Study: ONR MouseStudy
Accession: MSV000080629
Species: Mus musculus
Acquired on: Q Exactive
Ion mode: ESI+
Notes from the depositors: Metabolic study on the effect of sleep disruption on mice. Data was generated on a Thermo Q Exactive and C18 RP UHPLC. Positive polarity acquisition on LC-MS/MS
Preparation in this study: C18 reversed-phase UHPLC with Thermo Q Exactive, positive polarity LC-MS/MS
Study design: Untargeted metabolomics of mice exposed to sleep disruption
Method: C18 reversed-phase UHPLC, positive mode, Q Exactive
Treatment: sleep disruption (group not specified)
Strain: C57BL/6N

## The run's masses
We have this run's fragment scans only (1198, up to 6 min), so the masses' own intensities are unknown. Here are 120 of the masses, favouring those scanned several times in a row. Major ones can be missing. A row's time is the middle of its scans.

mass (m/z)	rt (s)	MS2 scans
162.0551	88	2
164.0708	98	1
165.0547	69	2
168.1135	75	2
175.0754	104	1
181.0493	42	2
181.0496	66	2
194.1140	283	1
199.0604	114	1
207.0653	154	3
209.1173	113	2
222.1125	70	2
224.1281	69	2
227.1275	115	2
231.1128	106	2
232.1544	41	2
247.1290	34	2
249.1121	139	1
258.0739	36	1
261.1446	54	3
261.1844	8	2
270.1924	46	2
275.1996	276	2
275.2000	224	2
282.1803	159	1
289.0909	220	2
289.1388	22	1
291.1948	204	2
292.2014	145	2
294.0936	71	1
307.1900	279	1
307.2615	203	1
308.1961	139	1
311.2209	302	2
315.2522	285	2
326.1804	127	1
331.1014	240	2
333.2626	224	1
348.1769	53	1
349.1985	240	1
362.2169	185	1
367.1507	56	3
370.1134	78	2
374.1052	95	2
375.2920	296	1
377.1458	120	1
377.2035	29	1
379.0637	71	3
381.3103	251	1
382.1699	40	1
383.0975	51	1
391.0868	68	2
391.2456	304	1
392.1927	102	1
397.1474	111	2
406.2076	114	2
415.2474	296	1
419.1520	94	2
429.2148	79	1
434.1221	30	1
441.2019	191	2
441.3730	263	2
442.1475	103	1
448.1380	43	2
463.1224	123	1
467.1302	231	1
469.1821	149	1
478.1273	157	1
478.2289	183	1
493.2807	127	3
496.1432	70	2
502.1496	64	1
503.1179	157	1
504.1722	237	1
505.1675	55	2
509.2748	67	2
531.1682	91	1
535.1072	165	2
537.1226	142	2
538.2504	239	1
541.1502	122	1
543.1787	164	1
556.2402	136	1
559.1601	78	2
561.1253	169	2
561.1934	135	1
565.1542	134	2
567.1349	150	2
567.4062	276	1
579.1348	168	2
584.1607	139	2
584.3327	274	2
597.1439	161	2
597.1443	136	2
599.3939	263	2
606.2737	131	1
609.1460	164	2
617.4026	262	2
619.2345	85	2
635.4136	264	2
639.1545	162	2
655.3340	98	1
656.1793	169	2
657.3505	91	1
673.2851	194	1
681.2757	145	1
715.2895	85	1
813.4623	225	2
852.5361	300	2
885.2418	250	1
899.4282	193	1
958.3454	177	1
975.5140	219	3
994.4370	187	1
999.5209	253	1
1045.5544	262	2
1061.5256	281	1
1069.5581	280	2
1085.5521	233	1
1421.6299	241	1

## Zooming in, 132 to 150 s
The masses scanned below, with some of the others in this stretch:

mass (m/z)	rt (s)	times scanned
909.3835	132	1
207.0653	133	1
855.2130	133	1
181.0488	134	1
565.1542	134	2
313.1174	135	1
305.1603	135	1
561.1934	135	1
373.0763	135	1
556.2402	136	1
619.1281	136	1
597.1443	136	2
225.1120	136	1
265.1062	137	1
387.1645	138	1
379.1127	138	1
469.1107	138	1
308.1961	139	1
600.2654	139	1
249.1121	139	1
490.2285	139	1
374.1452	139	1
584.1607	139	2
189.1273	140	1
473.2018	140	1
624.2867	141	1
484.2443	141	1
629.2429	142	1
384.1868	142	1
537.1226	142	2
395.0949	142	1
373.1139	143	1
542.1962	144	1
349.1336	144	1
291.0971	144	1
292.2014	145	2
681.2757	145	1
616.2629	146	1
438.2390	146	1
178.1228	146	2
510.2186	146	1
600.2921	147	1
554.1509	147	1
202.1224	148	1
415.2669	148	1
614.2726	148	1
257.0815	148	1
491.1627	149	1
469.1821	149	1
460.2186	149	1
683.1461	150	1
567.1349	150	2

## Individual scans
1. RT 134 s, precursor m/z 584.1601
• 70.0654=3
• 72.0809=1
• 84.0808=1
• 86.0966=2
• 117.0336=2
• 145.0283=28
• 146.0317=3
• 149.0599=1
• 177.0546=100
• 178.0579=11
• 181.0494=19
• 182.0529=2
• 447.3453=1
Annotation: Best ion formula, uncertain: C25H30NO15+. Confidence 0.87.
Chance of each structure for C25H26O15 [M+NH4]+:
- COc1cc(C=CC(=O)OC(C(=O)O)C(O)C(O)C(OC(=O)c2cc(OC)c(O)c(OC)c2)C(=O)O)ccc1O (in silico), p=0.09
- COc1cc(C=CC(=O)OC(C(O)C(=O)O)C(O)C(OC(=O)c2cc(OC)c(O)c(OC)c2)C(=O)O)ccc1O (in silico), p=0.04
- other, p=0.87
Peaks:
- m/z 145.0283 C9H5O2+
- m/z 177.0546 C10H9O3+
- m/z 181.0494 C9H9O4+

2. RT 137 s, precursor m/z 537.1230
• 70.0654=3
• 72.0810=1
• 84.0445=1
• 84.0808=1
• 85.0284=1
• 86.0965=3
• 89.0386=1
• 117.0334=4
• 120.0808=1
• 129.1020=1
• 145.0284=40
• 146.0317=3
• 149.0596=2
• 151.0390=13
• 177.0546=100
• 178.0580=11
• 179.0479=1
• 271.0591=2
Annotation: Best ion formula, uncertain: C24H25O14+. Confidence 0.66.
Peaks:
- m/z 145.0284 C9H5O2+
- m/z 151.0390 C8H7O3+
- m/z 177.0546 C10H9O3+

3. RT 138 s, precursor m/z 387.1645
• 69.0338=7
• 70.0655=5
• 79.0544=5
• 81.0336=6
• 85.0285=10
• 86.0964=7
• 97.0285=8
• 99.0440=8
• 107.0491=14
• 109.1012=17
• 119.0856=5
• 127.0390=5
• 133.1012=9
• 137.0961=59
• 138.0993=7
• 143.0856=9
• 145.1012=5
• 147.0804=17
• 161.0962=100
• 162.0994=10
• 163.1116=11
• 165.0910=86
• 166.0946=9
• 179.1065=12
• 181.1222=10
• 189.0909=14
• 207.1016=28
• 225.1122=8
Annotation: Ion formula C18H27O9+; adduct and structure open. Confidence 1.00.
Peaks:
- m/z 69.0338 C4H5O+
- m/z 79.0544 C6H7+
- m/z 81.0336 C5H5O+
- m/z 85.0285 C4H5O2+
- m/z 97.0285 C5H5O2+
- m/z 99.0440 C5H7O2+
- m/z 107.0491 C7H7O+
- m/z 109.1012 C8H13+
- m/z 119.0856 C9H11+
- m/z 133.1012 C10H13+
- m/z 137.0961 C9H13O+
- m/z 143.0856 C11H11+
- m/z 145.1012 C11H13+
- m/z 147.0804 C10H11O+
- m/z 161.0962 C11H13O+
- m/z 163.1116 C11H15O+
- m/z 165.0910 C10H13O2+
- m/z 179.1065 C11H15O2+
- m/z 181.1222 C11H17O2+
- m/z 189.0909 C12H13O2+
- m/z 207.1016 C12H15O3+
- m/z 225.1122 C12H17O4+

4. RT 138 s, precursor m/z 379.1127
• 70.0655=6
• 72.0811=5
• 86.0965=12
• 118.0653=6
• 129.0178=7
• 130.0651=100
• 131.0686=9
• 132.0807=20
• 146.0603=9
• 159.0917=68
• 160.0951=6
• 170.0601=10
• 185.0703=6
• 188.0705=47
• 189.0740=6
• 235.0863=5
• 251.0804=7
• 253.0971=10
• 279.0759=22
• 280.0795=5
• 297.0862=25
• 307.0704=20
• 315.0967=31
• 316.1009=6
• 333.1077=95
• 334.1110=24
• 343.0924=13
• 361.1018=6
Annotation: Likely formula C17H18N2O8 ([M+H]+, ion C17H19N2O8+). Confidence 0.98. Class: Carboxylic acids and derivatives.
Chance of each structure for C17H18N2O8 [M+H]+:
- NC(Cc1c[nH]c2ccccc12)C(=O)OC(=O)CC(O)(CC(=O)O)C(=O)O, p=0.07
- O=C(O)CC(O)(CC(=O)O)C(=O)NC(Cc1c[nH]c2ccccc12)C(=O)O (in silico), p=0.06
- O=C(O)CC(O)(CC(=O)NC(Cc1c[nH]c2ccccc12)C(=O)O)C(=O)O (in silico), p=0.04
- other, p=0.83
Peaks:
- m/z 70.0655 C4H8N+
- m/z 72.0811 C4H10N+
- m/z 86.0965 C5H12N+
- m/z 118.0653 C8H8N+
- m/z 129.0178 C5H5O4+
- m/z 130.0651 C9H8N+
- m/z 132.0807 C9H10N+
- m/z 146.0603 C9H8NO+
- m/z 159.0917 C10H11N2+
- m/z 170.0601 C11H8NO+
- m/z 185.0703 C11H9N2O+
- m/z 188.0705 C11H10NO2+
- m/z 235.0863 C15H11N2O+
- m/z 251.0804 C15H11N2O2+
- m/z 253.0971 C15H13N2O2+
- m/z 279.0759 C16H11N2O3+
- m/z 297.0862 C16H13N2O4+
- m/z 307.0704 C17H11N2O4+
- m/z 315.0967 C16H15N2O5+
- m/z 333.1077 C16H17N2O6+
- m/z 343.0924 C17H15N2O6+
- m/z 361.1018 C17H17N2O7+

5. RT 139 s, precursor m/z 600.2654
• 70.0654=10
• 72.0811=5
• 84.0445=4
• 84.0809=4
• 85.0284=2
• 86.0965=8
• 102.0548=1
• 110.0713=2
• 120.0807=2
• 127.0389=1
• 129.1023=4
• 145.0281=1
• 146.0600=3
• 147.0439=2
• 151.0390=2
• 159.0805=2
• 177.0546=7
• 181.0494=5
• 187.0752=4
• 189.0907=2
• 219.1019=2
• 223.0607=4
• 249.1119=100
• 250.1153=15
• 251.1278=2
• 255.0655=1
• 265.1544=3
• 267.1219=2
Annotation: Ion formula C28H42NO13+; adduct and structure open. Confidence 0.99. Class: Lignan glycosides.
Peaks:
- m/z 177.0546 C10H9O3+
- m/z 181.0494 C9H9O4+
- m/z 187.0752 C12H11O2+
- m/z 249.1119 C14H17O4+

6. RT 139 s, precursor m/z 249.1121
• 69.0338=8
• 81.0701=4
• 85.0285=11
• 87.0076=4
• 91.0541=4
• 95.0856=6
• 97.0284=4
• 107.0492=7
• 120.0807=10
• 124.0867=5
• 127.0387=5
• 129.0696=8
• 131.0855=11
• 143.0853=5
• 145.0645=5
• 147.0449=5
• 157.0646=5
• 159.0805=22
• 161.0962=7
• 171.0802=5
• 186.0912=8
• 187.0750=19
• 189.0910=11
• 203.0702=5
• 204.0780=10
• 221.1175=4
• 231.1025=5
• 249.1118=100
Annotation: Formula only (level 4): ion C14H17O4+; adduct uncertain.
Peaks:
- m/z 69.0338 C4H5O+
- m/z 81.0701 C6H9+
- m/z 85.0285 C4H5O2+
- m/z 87.0076 C3H3O3+
- m/z 91.0541 C7H7+
- m/z 95.0856 C7H11+
- m/z 97.0284 C5H5O2+
- m/z 107.0492 C7H7O+
- m/z 129.0696 C10H9+
- m/z 131.0855 C10H11+
- m/z 143.0853 C11H11+
- m/z 145.0645 C10H9O+
- m/z 147.0449 C9H7O2+
- m/z 157.0646 C11H9O+
- m/z 159.0805 C11H11O+
- m/z 161.0962 C11H13O+
- m/z 171.0802 C12H11O+
- m/z 187.0750 C12H11O2+
- m/z 189.0910 C12H13O2+
- m/z 203.0702 C12H11O3+
- m/z 204.0780 C12H12O3+•
- m/z 221.1175 C13H17O3+
- m/z 231.1025 C14H15O3+
- m/z 249.1118 precursor

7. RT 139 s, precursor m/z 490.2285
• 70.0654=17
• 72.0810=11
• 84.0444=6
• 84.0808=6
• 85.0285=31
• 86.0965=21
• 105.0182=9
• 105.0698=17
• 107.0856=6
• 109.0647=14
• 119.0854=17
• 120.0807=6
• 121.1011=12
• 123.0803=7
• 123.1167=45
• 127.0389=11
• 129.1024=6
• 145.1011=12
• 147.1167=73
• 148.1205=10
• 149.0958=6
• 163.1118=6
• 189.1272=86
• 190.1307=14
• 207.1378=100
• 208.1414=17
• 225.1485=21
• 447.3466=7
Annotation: Ion formula C22H36NO11+; adduct and structure open. Confidence 0.98.
Peaks:
- m/z 85.0285 C4H5O2+
- m/z 105.0182 C3H5O4+
- m/z 105.0698 C8H9+
- m/z 107.0856 C8H11+
- m/z 109.0647 C7H9O+
- m/z 119.0854 C9H11+
- m/z 121.1011 C9H13+
- m/z 123.0803 C8H11O+
- m/z 123.1167 C9H15+
- m/z 145.1011 C11H13+
- m/z 147.1167 C11H15+
- m/z 149.0958 C10H13O+
- m/z 163.1118 C11H15O+
- m/z 189.1272 C13H17O+
- m/z 207.1378 C13H19O2+
- m/z 225.1485 C13H21O3+

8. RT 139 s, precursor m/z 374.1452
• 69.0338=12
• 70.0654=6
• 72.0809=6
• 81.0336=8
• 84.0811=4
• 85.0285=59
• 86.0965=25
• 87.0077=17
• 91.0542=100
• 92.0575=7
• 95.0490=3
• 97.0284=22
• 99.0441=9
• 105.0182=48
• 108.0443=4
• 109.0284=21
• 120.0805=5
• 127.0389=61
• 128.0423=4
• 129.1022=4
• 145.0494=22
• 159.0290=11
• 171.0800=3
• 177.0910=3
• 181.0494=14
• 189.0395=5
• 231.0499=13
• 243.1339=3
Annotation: Ion formula C16H24NO9+; adduct and structure open. Confidence 1.00. Class: Organooxygen compounds.
Peaks:
- m/z 69.0338 C4H5O+
- m/z 81.0336 C5H5O+
- m/z 85.0285 C4H5O2+
- m/z 87.0077 C3H3O3+
- m/z 91.0542 C7H7+
- m/z 97.0284 C5H5O2+
- m/z 99.0441 C5H7O2+
- m/z 105.0182 C3H5O4+
- m/z 109.0284 C6H5O2+
- m/z 145.0494 C6H9O4+
- m/z 159.0290 C6H7O5+
- m/z 181.0494 C9H9O4+
- m/z 189.0395 C7H9O6+
- m/z 231.0499 C9H11O7+

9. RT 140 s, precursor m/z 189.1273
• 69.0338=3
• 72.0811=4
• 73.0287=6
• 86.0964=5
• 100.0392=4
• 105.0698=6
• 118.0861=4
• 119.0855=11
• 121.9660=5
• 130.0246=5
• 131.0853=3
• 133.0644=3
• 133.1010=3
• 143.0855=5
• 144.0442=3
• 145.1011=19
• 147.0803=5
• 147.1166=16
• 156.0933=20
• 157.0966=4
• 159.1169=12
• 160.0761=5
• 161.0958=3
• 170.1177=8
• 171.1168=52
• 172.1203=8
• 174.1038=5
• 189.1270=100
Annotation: Ion formula C13H17O+; adduct and structure open. Confidence 1.00.
Peaks:
- m/z 69.0338 C4H5O+
- m/z 105.0698 C8H9+
- m/z 119.0855 C9H11+
- m/z 131.0853 C10H11+
- m/z 133.0644 C9H9O+
- m/z 133.1010 C10H13+
- m/z 143.0855 C11H11+
- m/z 145.1011 C11H13+
- m/z 147.0803 C10H11O+
- m/z 147.1166 C11H15+
- m/z 156.0933 C12H12+•
- m/z 159.1169 C12H15+
- m/z 161.0958 C11H13O+
- m/z 171.1168 C13H15+
- m/z 174.1038 C12H14O+•
- m/z 189.1270 precursor

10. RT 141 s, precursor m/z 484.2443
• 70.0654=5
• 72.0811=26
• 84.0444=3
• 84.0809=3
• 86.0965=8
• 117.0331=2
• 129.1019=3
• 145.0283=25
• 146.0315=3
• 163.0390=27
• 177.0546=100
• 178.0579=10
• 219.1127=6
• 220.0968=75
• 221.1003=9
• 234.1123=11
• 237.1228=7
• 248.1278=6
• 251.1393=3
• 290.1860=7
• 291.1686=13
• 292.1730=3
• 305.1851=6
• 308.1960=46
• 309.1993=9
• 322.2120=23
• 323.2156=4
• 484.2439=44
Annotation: Formula C26H33N3O6, ion [M+H]+. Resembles Caffeoyl,feruloyl-spermidine (COc1cc(C=CC(=O)NCCCCNCCCNC(=O)C=Cc2ccc(O)c(O)c2)ccc1O) but not peak for peak; possibly an isomer. Class: Phenylpropanoids and polyketides > Cinnamic acids and derivatives.
Peaks:
- m/z 163.0390 C9H7O3+
- m/z 177.0546 C10H9O3+
- m/z 220.0968 C12H14NO3+
- m/z 248.1278 C14H18NO3+
- m/z 308.1960 C16H26N3O3+
- m/z 322.2120 C17H28N3O3+
- m/z 484.2439 precursor

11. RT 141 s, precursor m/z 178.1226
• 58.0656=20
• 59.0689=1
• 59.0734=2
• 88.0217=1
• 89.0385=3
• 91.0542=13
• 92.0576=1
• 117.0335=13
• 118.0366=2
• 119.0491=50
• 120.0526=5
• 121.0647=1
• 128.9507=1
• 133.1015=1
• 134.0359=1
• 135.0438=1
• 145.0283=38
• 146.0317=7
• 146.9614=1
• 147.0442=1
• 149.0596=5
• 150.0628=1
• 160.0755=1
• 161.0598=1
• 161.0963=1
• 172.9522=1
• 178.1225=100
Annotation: Likely formula C11H16NO ([M]+, ion C11H16NO+). This scan alone may not settle the call. Confidence 0.77.
Chance of each structure for C11H16NO [M]+:
- (3-formylphenyl)methyl-trimethylazanium, C[N+](C)(C)Cc1cccc(C=O)c1, p=0.23
- trimethyl(phenacyl)azanium, C[N+](C)(C)CC(=O)c1ccccc1, p=0.13
- (2-formylphenyl)methyl-trimethylazanium, C[N+](C)(C)Cc1ccccc1C=O, p=0.08
- (4-formylphenyl)methyl-trimethylazanium, C[N+](C)(C)Cc1ccc(C=O)cc1, p=0.03
- other, p=0.53
Peaks:
- m/z 58.0656 C3H8N+
- m/z 89.0385 C7H5+
- m/z 91.0542 C7H7+
- m/z 119.0491 C8H7O+
- m/z 178.1225 precursor

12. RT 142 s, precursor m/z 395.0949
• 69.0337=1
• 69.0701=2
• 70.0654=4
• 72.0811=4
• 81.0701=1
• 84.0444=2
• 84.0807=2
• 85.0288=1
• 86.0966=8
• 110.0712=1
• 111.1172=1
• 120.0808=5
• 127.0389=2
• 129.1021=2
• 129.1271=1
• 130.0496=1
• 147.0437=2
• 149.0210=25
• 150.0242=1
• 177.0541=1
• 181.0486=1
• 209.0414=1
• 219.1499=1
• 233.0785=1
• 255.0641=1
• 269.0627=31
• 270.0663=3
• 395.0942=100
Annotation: Small ions: 120.0808 C8H10N+, 86.0966 C5H12N+, 84.0807 C5H10N+, 84.0444 C4H6NO+, 72.0811 C4H10N+, 70.0654 C4H8N+, 69.0701 C5H9+.

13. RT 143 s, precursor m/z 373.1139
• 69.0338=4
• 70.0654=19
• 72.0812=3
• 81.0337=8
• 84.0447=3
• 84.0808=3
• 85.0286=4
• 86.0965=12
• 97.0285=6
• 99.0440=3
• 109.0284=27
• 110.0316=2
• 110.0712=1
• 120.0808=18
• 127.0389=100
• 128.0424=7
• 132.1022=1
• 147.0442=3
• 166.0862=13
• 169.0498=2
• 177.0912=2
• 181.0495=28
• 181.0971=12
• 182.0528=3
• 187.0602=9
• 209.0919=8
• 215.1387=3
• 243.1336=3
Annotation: Ranked ion formulas (unconfirmed): C17H17N4O6+ 0.44. Small ions: 120.0808 C8H10N+, 109.0284 C6H5O2+, 97.0285 C5H5O2+, 86.0965 C5H12N+, 81.0337 C5H5O+, 70.0654 C4H8N+.

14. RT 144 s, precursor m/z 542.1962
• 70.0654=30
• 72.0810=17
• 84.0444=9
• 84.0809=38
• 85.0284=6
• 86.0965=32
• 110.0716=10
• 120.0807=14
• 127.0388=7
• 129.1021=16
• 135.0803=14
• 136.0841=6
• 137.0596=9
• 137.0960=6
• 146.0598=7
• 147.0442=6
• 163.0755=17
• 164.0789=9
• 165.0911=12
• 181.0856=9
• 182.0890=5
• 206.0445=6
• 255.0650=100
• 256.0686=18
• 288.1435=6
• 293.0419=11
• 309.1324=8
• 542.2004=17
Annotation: Small ions: 120.0807 C8H10N+, 86.0965 C5H12N+, 85.0284 C4H5O2+, 84.0809 C5H10N+, 84.0444 C4H6NO+, 72.0810 C4H10N+, 70.0654 C4H8N+.

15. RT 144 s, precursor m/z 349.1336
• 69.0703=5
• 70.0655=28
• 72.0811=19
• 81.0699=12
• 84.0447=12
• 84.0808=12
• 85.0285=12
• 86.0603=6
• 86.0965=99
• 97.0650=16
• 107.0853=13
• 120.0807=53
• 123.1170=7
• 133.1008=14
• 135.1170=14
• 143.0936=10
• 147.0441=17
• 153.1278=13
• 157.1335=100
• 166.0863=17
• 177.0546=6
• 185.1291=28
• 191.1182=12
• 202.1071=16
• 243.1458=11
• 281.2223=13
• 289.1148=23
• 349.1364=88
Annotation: Small ions: 157.1335 C8H17N2O+, 153.1278 C10H17O+, 135.1170 C10H15+, 133.1008 C10H13+, 123.1170 C9H15+, 120.0807 C8H10N+, 107.0853 C8H11+, 97.0650 C6H9O+, 86.0965 C5H12N+, 86.0603 C4H8NO+, 85.0285 C4H5O2+, 84.0808 C5H10N+, 84.0447 C4H6NO+, 81.0699 C6H9+, 72.0811 C4H10N+, 70.0655 C4H8N+, 69.0703 C5H9+.

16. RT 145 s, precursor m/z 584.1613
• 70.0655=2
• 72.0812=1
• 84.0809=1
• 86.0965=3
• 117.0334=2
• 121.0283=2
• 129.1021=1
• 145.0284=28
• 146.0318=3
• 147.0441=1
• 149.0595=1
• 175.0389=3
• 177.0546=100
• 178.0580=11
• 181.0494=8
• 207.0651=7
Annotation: Best ion formula, uncertain: C25H30NO15+. This scan alone may not settle the call. Confidence 0.85.
Peaks:
- m/z 145.0284 C9H5O2+
- m/z 177.0546 C10H9O3+
- m/z 181.0494 C9H9O4+
- m/z 207.0651 C11H11O4+

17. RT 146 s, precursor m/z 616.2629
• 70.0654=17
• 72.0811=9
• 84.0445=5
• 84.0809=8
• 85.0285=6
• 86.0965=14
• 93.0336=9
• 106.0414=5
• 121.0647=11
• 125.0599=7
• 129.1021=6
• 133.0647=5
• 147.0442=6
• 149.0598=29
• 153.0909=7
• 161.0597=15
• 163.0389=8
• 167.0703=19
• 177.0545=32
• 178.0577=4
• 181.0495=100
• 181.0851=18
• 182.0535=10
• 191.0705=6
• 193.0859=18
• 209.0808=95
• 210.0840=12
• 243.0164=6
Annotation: Small ions: 125.0599 C7H9O2+, 121.0647 C8H9O+, 93.0336 C6H5O+, 86.0965 C5H12N+, 85.0285 C4H5O2+, 84.0809 C5H10N+, 84.0445 C4H6NO+, 72.0811 C4H10N+, 70.0654 C4H8N+.

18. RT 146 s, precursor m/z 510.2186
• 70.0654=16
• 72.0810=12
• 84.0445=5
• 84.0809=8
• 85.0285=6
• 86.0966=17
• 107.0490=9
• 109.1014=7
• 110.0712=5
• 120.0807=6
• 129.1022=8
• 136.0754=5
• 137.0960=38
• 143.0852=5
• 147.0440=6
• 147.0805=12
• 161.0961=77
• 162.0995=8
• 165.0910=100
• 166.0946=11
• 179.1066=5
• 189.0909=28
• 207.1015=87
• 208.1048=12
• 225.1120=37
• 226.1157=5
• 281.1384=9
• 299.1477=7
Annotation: Likely formula C21H32O13 ([M+NH4]+, ion C21H36NO13+). Confidence 0.97.
Peaks:
- m/z 85.0285 C4H5O2+
- m/z 107.0490 C7H7O+
- m/z 109.1014 C8H13+
- m/z 137.0960 C9H13O+
- m/z 143.0852 C11H11+
- m/z 147.0440 C9H7O2+
- m/z 147.0805 C10H11O+
- m/z 161.0961 C11H13O+
- m/z 165.0910 C10H13O2+
- m/z 179.1066 C11H15O2+
- m/z 189.0909 C12H13O2+
- m/z 207.1015 C12H15O3+
- m/z 225.1120 C12H17O4+
- m/z 281.1384 C15H21O5+
- m/z 299.1477 C15H23O6+

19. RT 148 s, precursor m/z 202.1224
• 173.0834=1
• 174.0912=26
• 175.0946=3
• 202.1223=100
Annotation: Ion formula C13H16NO+; adduct and structure open. Confidence 0.99. Class: Quinolines and derivatives.
Chance of each structure for C13H15NO [M+H]+:
- 6-ethoxy-2,4-dimethylquinoline, CCOc1ccc2nc(C)cc(C)c2c1, p=0.26
- other, p=0.74
Peaks:
- m/z 174.0912 C11H12NO+
- m/z 202.1223 precursor

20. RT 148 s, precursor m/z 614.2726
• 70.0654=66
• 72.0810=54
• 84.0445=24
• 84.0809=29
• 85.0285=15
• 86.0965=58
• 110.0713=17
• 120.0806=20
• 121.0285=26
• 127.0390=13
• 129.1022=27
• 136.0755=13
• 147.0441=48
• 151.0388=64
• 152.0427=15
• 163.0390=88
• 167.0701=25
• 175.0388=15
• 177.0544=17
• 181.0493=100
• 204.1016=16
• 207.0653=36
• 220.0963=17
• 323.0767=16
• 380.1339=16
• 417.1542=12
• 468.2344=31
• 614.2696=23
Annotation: Small ions: 129.1022 C6H13N2O+, 120.0806 C8H10N+, 110.0713 C5H8N3+, 86.0965 C5H12N+, 85.0285 C4H5O2+, 84.0809 C5H10N+, 84.0445 C4H6NO+, 72.0810 C4H10N+, 70.0654 C4H8N+.

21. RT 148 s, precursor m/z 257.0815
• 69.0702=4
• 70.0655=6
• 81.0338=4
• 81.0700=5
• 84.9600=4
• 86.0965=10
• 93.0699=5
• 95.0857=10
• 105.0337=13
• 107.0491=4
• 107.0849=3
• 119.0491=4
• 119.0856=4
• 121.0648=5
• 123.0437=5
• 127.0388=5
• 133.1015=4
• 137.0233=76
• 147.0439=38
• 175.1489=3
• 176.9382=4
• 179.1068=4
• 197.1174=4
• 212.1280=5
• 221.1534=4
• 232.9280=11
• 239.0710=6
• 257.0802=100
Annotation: Small ions: 121.0648 C8H9O+, 107.0491 C7H7O+, 93.0699 C7H9+, 86.0965 C5H12N+, 81.0338 C5H5O+, 70.0655 C4H8N+, 69.0702 C5H9+.

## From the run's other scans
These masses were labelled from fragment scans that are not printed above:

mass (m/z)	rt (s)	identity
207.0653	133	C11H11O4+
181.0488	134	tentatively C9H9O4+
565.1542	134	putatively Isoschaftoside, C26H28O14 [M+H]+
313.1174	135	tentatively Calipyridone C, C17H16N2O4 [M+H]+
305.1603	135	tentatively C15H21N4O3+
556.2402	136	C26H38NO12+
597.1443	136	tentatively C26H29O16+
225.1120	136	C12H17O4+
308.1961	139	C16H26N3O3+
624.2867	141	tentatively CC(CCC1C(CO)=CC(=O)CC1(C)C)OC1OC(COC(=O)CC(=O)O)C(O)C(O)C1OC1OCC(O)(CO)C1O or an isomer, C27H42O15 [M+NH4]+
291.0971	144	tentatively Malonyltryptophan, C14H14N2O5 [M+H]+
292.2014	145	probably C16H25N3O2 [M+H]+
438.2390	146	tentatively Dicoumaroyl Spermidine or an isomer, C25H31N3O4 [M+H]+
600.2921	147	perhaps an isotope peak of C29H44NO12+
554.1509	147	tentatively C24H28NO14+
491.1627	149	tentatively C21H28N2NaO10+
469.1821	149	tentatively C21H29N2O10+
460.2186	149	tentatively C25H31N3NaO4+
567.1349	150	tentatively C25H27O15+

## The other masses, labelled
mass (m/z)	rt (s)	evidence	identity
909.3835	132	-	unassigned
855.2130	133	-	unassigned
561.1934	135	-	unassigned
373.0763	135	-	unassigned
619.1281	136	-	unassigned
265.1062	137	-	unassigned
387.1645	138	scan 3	C18H27O9+
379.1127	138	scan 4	probably C17H18N2O8 [M+H]+
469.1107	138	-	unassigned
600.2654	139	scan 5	C28H42NO13+
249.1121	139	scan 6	C14H17O4+
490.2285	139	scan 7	C22H36NO11+
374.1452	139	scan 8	C16H24NO9+
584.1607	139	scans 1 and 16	tentatively C25H30NO15+
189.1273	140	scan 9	C13H17O+
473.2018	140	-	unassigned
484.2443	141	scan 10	tentatively Caffeoyl,feruloyl-spermidine or an isomer, C26H33N3O6 [M+H]+
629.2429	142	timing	probably [M+Na]+ of the molecule that gives 624.2867 (C27H42O15)
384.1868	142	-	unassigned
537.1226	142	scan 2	tentatively C24H25O14+
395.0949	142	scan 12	unassigned
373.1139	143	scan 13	unassigned
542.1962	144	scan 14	unassigned
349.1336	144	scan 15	unassigned
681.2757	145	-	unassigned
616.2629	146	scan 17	unassigned
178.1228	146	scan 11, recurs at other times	probably C11H16NO [M]+ (perhaps background, or a peak's tail)
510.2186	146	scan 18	probably C21H32O13 [M+NH4]+
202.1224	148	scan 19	C13H16NO+
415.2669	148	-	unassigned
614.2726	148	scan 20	unassigned
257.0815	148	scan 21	unassigned
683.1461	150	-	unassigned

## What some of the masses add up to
- At 141 s, 2 masses probably come from one molecule, tentatively CC(CCC1C(CO)=CC(=O)CC1(C)C)OC1OC(COC(=O)CC(=O)O)C(O)C(O)C1OC1OCC(O)(CO)C1O or an isomer (C27H42O15): 624.2867 [M+NH4]+ and 629.2429 [M+Na]+.